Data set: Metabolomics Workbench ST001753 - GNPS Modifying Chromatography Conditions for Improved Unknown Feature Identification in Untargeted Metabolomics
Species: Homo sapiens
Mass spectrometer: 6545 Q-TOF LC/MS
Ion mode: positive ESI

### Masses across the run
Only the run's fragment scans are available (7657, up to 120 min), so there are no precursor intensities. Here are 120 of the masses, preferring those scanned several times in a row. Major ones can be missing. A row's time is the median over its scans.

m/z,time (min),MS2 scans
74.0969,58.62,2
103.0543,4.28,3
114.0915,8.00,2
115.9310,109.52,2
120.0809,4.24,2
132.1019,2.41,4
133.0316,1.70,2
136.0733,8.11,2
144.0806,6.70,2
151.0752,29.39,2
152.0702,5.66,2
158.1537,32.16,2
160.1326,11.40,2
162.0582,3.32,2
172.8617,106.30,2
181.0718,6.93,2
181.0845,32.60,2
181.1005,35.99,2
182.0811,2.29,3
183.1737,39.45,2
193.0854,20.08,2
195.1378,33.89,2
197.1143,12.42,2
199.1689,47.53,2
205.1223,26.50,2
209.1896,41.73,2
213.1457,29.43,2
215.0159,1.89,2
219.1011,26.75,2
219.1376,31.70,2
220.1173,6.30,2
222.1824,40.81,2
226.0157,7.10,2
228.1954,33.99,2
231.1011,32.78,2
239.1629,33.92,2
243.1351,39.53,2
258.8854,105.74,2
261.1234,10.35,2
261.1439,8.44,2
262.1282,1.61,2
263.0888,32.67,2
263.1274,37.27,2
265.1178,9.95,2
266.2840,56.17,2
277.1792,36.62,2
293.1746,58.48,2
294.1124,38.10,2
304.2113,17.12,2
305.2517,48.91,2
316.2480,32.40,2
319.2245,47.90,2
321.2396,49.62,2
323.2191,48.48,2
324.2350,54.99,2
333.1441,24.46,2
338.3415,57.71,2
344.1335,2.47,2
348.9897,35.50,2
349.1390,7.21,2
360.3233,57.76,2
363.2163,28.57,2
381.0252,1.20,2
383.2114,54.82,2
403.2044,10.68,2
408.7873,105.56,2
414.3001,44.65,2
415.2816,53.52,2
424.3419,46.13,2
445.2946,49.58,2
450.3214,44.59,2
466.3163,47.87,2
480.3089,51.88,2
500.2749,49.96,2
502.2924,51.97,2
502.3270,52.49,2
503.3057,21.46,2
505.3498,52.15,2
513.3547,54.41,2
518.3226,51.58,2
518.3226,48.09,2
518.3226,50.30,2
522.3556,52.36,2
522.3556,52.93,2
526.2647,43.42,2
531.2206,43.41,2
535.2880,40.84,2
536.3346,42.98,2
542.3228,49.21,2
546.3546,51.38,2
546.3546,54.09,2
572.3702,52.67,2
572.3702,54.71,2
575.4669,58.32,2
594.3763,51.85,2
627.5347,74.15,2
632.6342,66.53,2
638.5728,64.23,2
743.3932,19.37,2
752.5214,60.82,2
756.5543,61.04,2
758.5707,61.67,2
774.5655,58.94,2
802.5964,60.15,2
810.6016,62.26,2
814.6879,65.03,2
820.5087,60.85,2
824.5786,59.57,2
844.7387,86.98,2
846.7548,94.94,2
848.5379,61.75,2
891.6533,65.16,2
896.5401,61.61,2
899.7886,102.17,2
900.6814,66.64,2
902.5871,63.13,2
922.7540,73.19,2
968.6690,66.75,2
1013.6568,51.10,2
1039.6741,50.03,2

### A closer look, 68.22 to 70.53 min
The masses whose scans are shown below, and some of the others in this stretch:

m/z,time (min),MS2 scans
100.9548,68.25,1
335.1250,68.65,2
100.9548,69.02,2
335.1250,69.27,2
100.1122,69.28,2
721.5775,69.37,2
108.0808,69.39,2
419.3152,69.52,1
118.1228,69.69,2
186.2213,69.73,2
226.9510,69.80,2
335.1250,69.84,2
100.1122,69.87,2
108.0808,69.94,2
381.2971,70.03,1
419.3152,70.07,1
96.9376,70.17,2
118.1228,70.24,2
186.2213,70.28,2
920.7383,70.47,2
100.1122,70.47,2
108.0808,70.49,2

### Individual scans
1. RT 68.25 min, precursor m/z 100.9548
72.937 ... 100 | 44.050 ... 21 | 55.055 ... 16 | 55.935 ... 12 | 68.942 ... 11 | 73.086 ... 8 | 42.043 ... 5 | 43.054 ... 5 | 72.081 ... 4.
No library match. No confident formula.

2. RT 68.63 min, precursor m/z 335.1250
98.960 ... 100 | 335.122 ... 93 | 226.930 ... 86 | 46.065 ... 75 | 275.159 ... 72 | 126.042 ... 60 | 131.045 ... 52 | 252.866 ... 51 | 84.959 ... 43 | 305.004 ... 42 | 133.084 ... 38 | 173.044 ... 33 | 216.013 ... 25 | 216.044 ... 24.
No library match. No confident formula. Small ions: 46.065 C2H8N+.

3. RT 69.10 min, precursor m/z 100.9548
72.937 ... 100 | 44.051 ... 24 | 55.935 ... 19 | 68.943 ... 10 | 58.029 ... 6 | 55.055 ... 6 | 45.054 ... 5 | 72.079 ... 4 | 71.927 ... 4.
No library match. No confident formula.

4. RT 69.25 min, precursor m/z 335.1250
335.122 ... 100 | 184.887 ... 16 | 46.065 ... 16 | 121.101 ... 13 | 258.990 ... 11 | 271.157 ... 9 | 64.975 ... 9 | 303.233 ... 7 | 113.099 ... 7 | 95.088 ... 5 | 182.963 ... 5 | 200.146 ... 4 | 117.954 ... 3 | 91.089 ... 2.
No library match. No confident formula. Small ions: 121.101 C9H13+, 46.065 C2H8N+.

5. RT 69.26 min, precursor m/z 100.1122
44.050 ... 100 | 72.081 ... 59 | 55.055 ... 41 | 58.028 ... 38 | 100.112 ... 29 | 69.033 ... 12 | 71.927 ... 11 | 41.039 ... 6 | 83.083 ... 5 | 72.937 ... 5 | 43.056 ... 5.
Ion formula probably C6H14N+. This spectrum alone may not be enough to confirm it.
Candidates for C6H13N [M+H]+, with the chance of each:
- CC1CCCCN1, p=0.09
- Cyclohexylamine, NC1CCCCC1, p=0.05
- none of these, p=0.86
Fragment ions:
- m/z 100.112 C6H14N+ (precursor)
- m/z 72.081 C4H10N+
- m/z 55.055 C4H7+
- m/z 44.050 C2H6N+
- m/z 41.039 C3H5+

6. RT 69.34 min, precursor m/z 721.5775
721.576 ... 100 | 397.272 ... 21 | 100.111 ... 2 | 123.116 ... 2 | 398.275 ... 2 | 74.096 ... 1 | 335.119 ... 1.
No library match. No confident formula. Small ions: 123.116 C9H15+, 100.111 C6H14N+.

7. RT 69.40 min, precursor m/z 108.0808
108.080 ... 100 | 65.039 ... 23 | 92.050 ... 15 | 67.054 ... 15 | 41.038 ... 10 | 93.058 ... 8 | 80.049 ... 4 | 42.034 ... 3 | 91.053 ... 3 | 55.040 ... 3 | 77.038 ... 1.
[M+H]+ of 2,6-Dimethylpyridine (C7H9N); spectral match. c1(C)cccc(C)n1. Compound class: Pyridines and derivatives.
Fragment ions:
- m/z 108.080 C7H10N+ (precursor)
- m/z 93.058 C6H7N+•
- m/z 92.050 C6H6N+
- m/z 80.049 C5H6N+
- m/z 67.054 C5H7+
- m/z 65.039 C5H5+
- m/z 42.034 C2H4N+
- m/z 41.038 C3H5+

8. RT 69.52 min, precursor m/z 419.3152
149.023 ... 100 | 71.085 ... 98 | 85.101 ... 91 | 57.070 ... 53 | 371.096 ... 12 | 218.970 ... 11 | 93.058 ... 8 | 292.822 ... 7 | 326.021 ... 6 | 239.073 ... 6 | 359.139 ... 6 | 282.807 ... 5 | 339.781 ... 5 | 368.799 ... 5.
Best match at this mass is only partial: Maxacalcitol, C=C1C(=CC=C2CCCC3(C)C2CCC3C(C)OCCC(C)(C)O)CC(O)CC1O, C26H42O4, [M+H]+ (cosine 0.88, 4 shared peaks). Formula candidates: C26H43O4+, score 0.84. If right, neutral C26H42O4, [M+H]+. Under C26H43O4+: peaks explained: 149.023 C8H5O3+, 85.101 C6H13+, 71.085 C5H11+, 57.070 C4H9+.

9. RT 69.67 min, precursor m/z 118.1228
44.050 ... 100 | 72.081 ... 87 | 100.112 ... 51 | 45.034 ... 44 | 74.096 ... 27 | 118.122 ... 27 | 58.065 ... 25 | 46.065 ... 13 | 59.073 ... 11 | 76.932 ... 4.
Putatively N,N-Diethylethanolamine (C6H15NO, [M+H]+): CCN(CC)CCO. (Organic nitrogen compounds > Organonitrogen compounds).
Fragment ions:
- m/z 118.122 C6H16NO+ (precursor)
- m/z 100.112 C6H14N+
- m/z 74.096 C4H12N+
- m/z 72.081 C4H10N+
- m/z 58.065 C3H8N+
- m/z 46.065 C2H8N+
- m/z 45.034 C2H5O+
- m/z 44.050 C2H6N+

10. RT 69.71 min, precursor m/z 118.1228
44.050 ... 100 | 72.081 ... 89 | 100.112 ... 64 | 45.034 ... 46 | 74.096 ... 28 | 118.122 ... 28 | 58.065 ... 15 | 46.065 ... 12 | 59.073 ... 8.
[M+H]+ of N,N-Diethylethanolamine (C6H15NO); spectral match. OCCN(CC)CC. (Organonitrogen compounds).
Fragment ions:
- m/z 118.122 C6H16NO+ (precursor)
- m/z 100.112 C6H14N+
- m/z 74.096 C4H12N+
- m/z 72.081 C4H10N+
- m/z 58.065 C3H8N+
- m/z 46.065 C2H8N+
- m/z 45.034 C2H5O+
- m/z 44.050 C2H6N+

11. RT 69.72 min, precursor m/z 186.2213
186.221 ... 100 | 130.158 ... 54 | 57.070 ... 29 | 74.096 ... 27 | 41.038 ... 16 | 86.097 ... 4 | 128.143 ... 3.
C12H27N, seen as [M+H]+. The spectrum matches Tributylamine, CCCCN(CCCC)CCCC (MSI level 2).
Fragment ions:
- m/z 186.221 C12H28N+ (precursor)
- m/z 130.158 C8H20N+
- m/z 128.143 C8H18N+
- m/z 86.097 C5H12N+
- m/z 74.096 C4H12N+
- m/z 57.070 C4H9+

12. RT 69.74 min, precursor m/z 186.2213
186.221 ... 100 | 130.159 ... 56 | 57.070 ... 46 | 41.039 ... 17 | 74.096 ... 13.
Composition C12H28N+; not identified further. Class: Organonitrogen compounds.
Fragment ions:
- m/z 186.221 C12H28N+ (precursor)
- m/z 130.159 C8H20N+
- m/z 74.096 C4H12N+
- m/z 57.070 C4H9+
- m/z 41.039 C3H5+

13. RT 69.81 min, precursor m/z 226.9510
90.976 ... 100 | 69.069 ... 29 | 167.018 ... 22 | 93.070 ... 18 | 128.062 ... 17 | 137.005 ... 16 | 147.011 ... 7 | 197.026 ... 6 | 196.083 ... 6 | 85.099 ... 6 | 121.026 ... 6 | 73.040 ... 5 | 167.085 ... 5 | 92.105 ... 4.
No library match. No confident formula.

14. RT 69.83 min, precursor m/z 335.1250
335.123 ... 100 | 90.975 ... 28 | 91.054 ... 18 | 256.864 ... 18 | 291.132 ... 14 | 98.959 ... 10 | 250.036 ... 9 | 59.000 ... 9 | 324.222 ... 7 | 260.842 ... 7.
Ion formula probably C19H20NaO4+.

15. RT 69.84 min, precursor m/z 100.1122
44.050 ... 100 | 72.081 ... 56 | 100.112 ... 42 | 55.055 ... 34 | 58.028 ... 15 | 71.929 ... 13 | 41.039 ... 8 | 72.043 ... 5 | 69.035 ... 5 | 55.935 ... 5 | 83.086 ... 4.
Likely formula C6H13N ([M+H]+, ion C6H14N+).
Candidates for C6H13N [M+H]+, with the chance of each:
- CC1CCCCN1, p=0.13
- Cyclohexylamine, NC1CCCCC1, p=0.06
- 2,5-dimethylpyrrolidine, CC1CCC(C)N1, p=0.03
- none of these, p=0.78
Fragment ions:
- m/z 100.112 C6H14N+ (precursor)
- m/z 83.086 C6H11+
- m/z 72.081 C4H10N+
- m/z 55.055 C4H7+
- m/z 44.050 C2H6N+
- m/z 41.039 C3H5+

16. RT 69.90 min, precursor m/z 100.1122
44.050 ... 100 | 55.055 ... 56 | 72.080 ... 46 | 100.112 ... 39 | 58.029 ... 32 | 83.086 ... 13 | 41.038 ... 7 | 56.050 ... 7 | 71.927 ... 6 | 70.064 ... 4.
Composition C6H14N+; not identified further.
Fragment ions:
- m/z 100.112 C6H14N+ (precursor)
- m/z 83.086 C6H11+
- m/z 72.080 C4H10N+
- m/z 56.050 C3H6N+
- m/z 55.055 C4H7+
- m/z 44.050 C2H6N+
- m/z 41.038 C3H5+

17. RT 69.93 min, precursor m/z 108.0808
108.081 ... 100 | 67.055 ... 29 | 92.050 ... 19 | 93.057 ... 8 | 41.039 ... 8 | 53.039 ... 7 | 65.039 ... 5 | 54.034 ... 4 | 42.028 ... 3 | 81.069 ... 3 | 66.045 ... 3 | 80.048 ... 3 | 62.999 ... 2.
[M+H]+ of C7H9N. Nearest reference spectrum 2,6-Dimethylpyridine, c1(C)cccc(C)n1; the fit is partial, so an isomer is as likely. Compound class: Organoheterocyclic compounds > Pyridines and derivatives.
Fragment ions:
- m/z 108.081 C7H10N+ (precursor)
- m/z 93.057 C6H7N+•
- m/z 92.050 C6H6N+
- m/z 67.055 C5H7+
- m/z 65.039 C5H5+
- m/z 41.039 C3H5+

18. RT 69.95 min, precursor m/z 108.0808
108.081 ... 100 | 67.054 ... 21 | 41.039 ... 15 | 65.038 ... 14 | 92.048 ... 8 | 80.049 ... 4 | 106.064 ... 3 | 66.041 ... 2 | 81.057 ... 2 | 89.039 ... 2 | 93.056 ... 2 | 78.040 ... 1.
C7H9N, seen as [M+H]+. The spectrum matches 2,6-Dimethylpyridine, Cc1cccc(C)n1 (MSI level 2). Class: Organoheterocyclic compounds > Pyridines and derivatives.
Fragment ions:
- m/z 108.081 C7H10N+ (precursor)
- m/z 92.048 C6H6N+
- m/z 80.049 C5H6N+
- m/z 67.054 C5H7+
- m/z 65.038 C5H5+
- m/z 41.039 C3H5+

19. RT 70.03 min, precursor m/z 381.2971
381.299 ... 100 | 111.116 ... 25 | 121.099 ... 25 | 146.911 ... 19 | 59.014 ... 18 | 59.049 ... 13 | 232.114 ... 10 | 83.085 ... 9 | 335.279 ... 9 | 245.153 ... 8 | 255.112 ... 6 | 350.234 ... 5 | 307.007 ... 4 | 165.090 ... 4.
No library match. No confident formula. Small ions: 111.116 C8H15+, 83.085 C6H11+, 59.049 C3H7O+.

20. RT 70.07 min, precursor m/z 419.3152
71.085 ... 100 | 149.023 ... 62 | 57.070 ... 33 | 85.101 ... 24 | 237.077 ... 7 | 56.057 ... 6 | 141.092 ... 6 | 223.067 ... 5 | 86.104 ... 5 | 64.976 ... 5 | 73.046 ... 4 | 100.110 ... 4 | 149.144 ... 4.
Ion formula probably C26H43O4+. This spectrum alone may not be enough to confirm it.
Fragment ions:
- m/z 149.023 C8H5O3+
- m/z 85.101 C6H13+
- m/z 71.085 C5H11+
- m/z 57.070 C4H9+

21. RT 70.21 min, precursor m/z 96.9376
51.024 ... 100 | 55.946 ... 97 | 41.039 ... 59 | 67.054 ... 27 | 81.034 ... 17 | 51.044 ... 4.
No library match. No confident formula.

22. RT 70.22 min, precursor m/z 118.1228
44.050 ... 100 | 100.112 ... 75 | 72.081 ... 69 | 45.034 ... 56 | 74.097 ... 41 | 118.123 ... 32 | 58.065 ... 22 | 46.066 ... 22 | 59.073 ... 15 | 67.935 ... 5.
[M+H]+, C6H15NO, CCN(CC)CCO, N,N-Diethylethanolamine [level 2]. Class: Organic nitrogen compounds > Organonitrogen compounds.
Fragment ions:
- m/z 118.123 C6H16NO+ (precursor)
- m/z 100.112 C6H14N+
- m/z 74.097 C4H12N+
- m/z 72.081 C4H10N+
- m/z 58.065 C3H8N+
- m/z 46.066 C2H8N+
- m/z 45.034 C2H5O+
- m/z 44.050 C2H6N+

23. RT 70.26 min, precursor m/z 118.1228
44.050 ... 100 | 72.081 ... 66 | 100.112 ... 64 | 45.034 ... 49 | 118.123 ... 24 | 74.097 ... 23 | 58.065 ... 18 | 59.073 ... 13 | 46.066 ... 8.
[M+H]+, C6H15NO, N(CC)(CC)CCO, N,N-Diethylethanolamine [level 2]. Belongs to Organonitrogen compounds.
Fragment ions:
- m/z 118.123 C6H16NO+ (precursor)
- m/z 100.112 C6H14N+
- m/z 74.097 C4H12N+
- m/z 72.081 C4H10N+
- m/z 58.065 C3H8N+
- m/z 45.034 C2H5O+
- m/z 44.050 C2H6N+

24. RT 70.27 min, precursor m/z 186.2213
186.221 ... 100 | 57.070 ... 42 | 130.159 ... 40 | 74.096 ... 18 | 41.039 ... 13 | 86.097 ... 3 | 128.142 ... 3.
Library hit: Tributylamine; C12H27N; [M+H]+; CCCCN(CCCC)CCCC.
Fragment ions:
- m/z 186.221 C12H28N+ (precursor)
- m/z 130.159 C8H20N+
- m/z 128.142 C8H18N+
- m/z 86.097 C5H12N+
- m/z 74.096 C4H12N+
- m/z 57.070 C4H9+

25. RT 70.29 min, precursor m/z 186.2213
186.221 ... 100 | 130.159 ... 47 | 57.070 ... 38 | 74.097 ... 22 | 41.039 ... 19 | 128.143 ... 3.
Composition C12H28N+; not identified further. Class: Organonitrogen compounds.
Fragment ions:
- m/z 186.221 C12H28N+ (precursor)
- m/z 130.159 C8H20N+
- m/z 128.143 C8H18N+
- m/z 74.097 C4H12N+
- m/z 57.070 C4H9+
- m/z 41.039 C3H5+

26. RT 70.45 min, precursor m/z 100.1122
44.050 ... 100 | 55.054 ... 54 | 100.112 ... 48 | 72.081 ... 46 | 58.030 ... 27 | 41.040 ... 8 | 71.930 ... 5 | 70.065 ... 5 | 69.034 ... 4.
Likely formula C6H13N ([M+H]+, ion C6H14N+).
Candidates for C6H13N [M+H]+, with the chance of each:
- CC1CCCCN1, p=0.13
- Cyclohexylamine, NC1CCCCC1, p=0.06
- 2,5-dimethylpyrrolidine, CC1CCC(C)N1, p=0.03
- none of these, p=0.78
Fragment ions:
- m/z 100.112 C6H14N+ (precursor)
- m/z 72.081 C4H10N+
- m/z 70.065 C4H8N+
- m/z 55.054 C4H7+
- m/z 44.050 C2H6N+

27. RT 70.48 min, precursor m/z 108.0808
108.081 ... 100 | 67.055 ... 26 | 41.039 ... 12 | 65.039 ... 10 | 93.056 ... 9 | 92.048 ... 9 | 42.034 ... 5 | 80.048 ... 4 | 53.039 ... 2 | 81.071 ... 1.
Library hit: 2,6-Dimethylpyridine; C7H9N; [M+H]+; Cc1cccc(C)n1. Class: Organoheterocyclic compounds / Pyridines and derivatives.
Fragment ions:
- m/z 108.081 C7H10N+ (precursor)
- m/z 67.055 C5H7+
- m/z 65.039 C5H5+
- m/z 42.034 C2H4N+
- m/z 41.039 C3H5+

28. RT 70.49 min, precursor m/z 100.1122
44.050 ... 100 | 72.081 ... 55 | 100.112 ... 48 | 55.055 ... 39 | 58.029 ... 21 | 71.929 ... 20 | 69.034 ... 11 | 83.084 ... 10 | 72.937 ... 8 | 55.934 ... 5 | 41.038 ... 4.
Likely formula C6H13N ([M+H]+, ion C6H14N+).
Candidates for C6H13N [M+H]+, with the chance of each:
- CC1CCCCN1, p=0.13
- Cyclohexylamine, NC1CCCCC1, p=0.06
- 2,5-dimethylpyrrolidine, CC1CCC(C)N1, p=0.03
- none of these, p=0.78
Fragment ions:
- m/z 100.112 C6H14N+ (precursor)
- m/z 83.084 C6H11+
- m/z 72.081 C4H10N+
- m/z 55.055 C4H7+
- m/z 44.050 C2H6N+
- m/z 41.038 C3H5+

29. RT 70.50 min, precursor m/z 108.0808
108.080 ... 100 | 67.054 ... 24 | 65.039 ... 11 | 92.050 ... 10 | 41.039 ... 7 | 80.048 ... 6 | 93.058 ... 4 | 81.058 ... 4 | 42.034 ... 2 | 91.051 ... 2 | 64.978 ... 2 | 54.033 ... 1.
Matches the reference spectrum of 2,6-Dimethylpyridine. Formula C7H9N, ion [M+H]+, structure Cc1cccc(C)n1. Compound class: Organoheterocyclic compounds > Pyridines and derivatives.
Fragment ions:
- m/z 108.080 C7H10N+ (precursor)
- m/z 93.058 C6H7N+•
- m/z 92.050 C6H6N+
- m/z 80.048 C5H6N+
- m/z 67.054 C5H7+
- m/z 65.039 C5H5+
- m/z 42.034 C2H4N+
- m/z 41.039 C3H5+

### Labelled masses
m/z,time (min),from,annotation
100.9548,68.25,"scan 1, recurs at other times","unlabelled (perhaps background, or a peak's tail)"
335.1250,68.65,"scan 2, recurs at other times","unlabelled (perhaps background, or a peak's tail)"
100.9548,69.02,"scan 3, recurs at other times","unlabelled (perhaps background, or a peak's tail)"
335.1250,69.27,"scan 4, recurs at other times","unlabelled (perhaps background, or a peak's tail)"
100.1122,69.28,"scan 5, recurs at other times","tentatively C6H14N+ (perhaps background, or a peak's tail)"
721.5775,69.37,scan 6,unlabelled
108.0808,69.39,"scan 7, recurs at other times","putatively 2,6-Dimethylpyridine, C7H9N [M+H]+, usually a lab contaminant (perhaps background, or a peak's tail)"
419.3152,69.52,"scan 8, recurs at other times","unlabelled (perhaps background, or a peak's tail)"
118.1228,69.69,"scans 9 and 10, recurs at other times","putatively N,N-Diethylethanolamine, C6H15NO [M+H]+, usually a lab contaminant (perhaps background, or a peak's tail)"
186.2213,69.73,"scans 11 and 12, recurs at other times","putatively Tributylamine, C12H27N [M+H]+, usually a lab contaminant (perhaps background, or a peak's tail)"
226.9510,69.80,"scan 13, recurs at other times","unlabelled (perhaps background, or a peak's tail)"
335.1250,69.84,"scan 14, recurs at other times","tentatively C19H20NaO4+ (perhaps background, or a peak's tail)"
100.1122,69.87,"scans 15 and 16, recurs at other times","probably C6H13N [M+H]+ (perhaps background, or a peak's tail)"
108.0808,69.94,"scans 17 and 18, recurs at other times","putatively 2,6-Dimethylpyridine, C7H9N [M+H]+, usually a lab contaminant (perhaps background, or a peak's tail)"
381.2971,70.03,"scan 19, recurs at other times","unlabelled (perhaps background, or a peak's tail)"
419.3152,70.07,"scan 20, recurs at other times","tentatively C26H43O4+ (perhaps background, or a peak's tail)"
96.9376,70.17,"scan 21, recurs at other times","unlabelled (perhaps background, or a peak's tail)"
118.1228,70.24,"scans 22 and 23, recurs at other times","putatively N,N-Diethylethanolamine, C6H15NO [M+H]+, usually a lab contaminant (perhaps background, or a peak's tail)"
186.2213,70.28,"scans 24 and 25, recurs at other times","putatively Tributylamine, C12H27N [M+H]+, usually a lab contaminant (perhaps background, or a peak's tail)"
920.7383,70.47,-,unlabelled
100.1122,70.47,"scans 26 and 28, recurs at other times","probably C6H13N [M+H]+ (perhaps background, or a peak's tail)"
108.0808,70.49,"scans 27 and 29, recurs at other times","putatively 2,6-Dimethylpyridine, C7H9N [M+H]+, usually a lab contaminant (perhaps background, or a peak's tail)"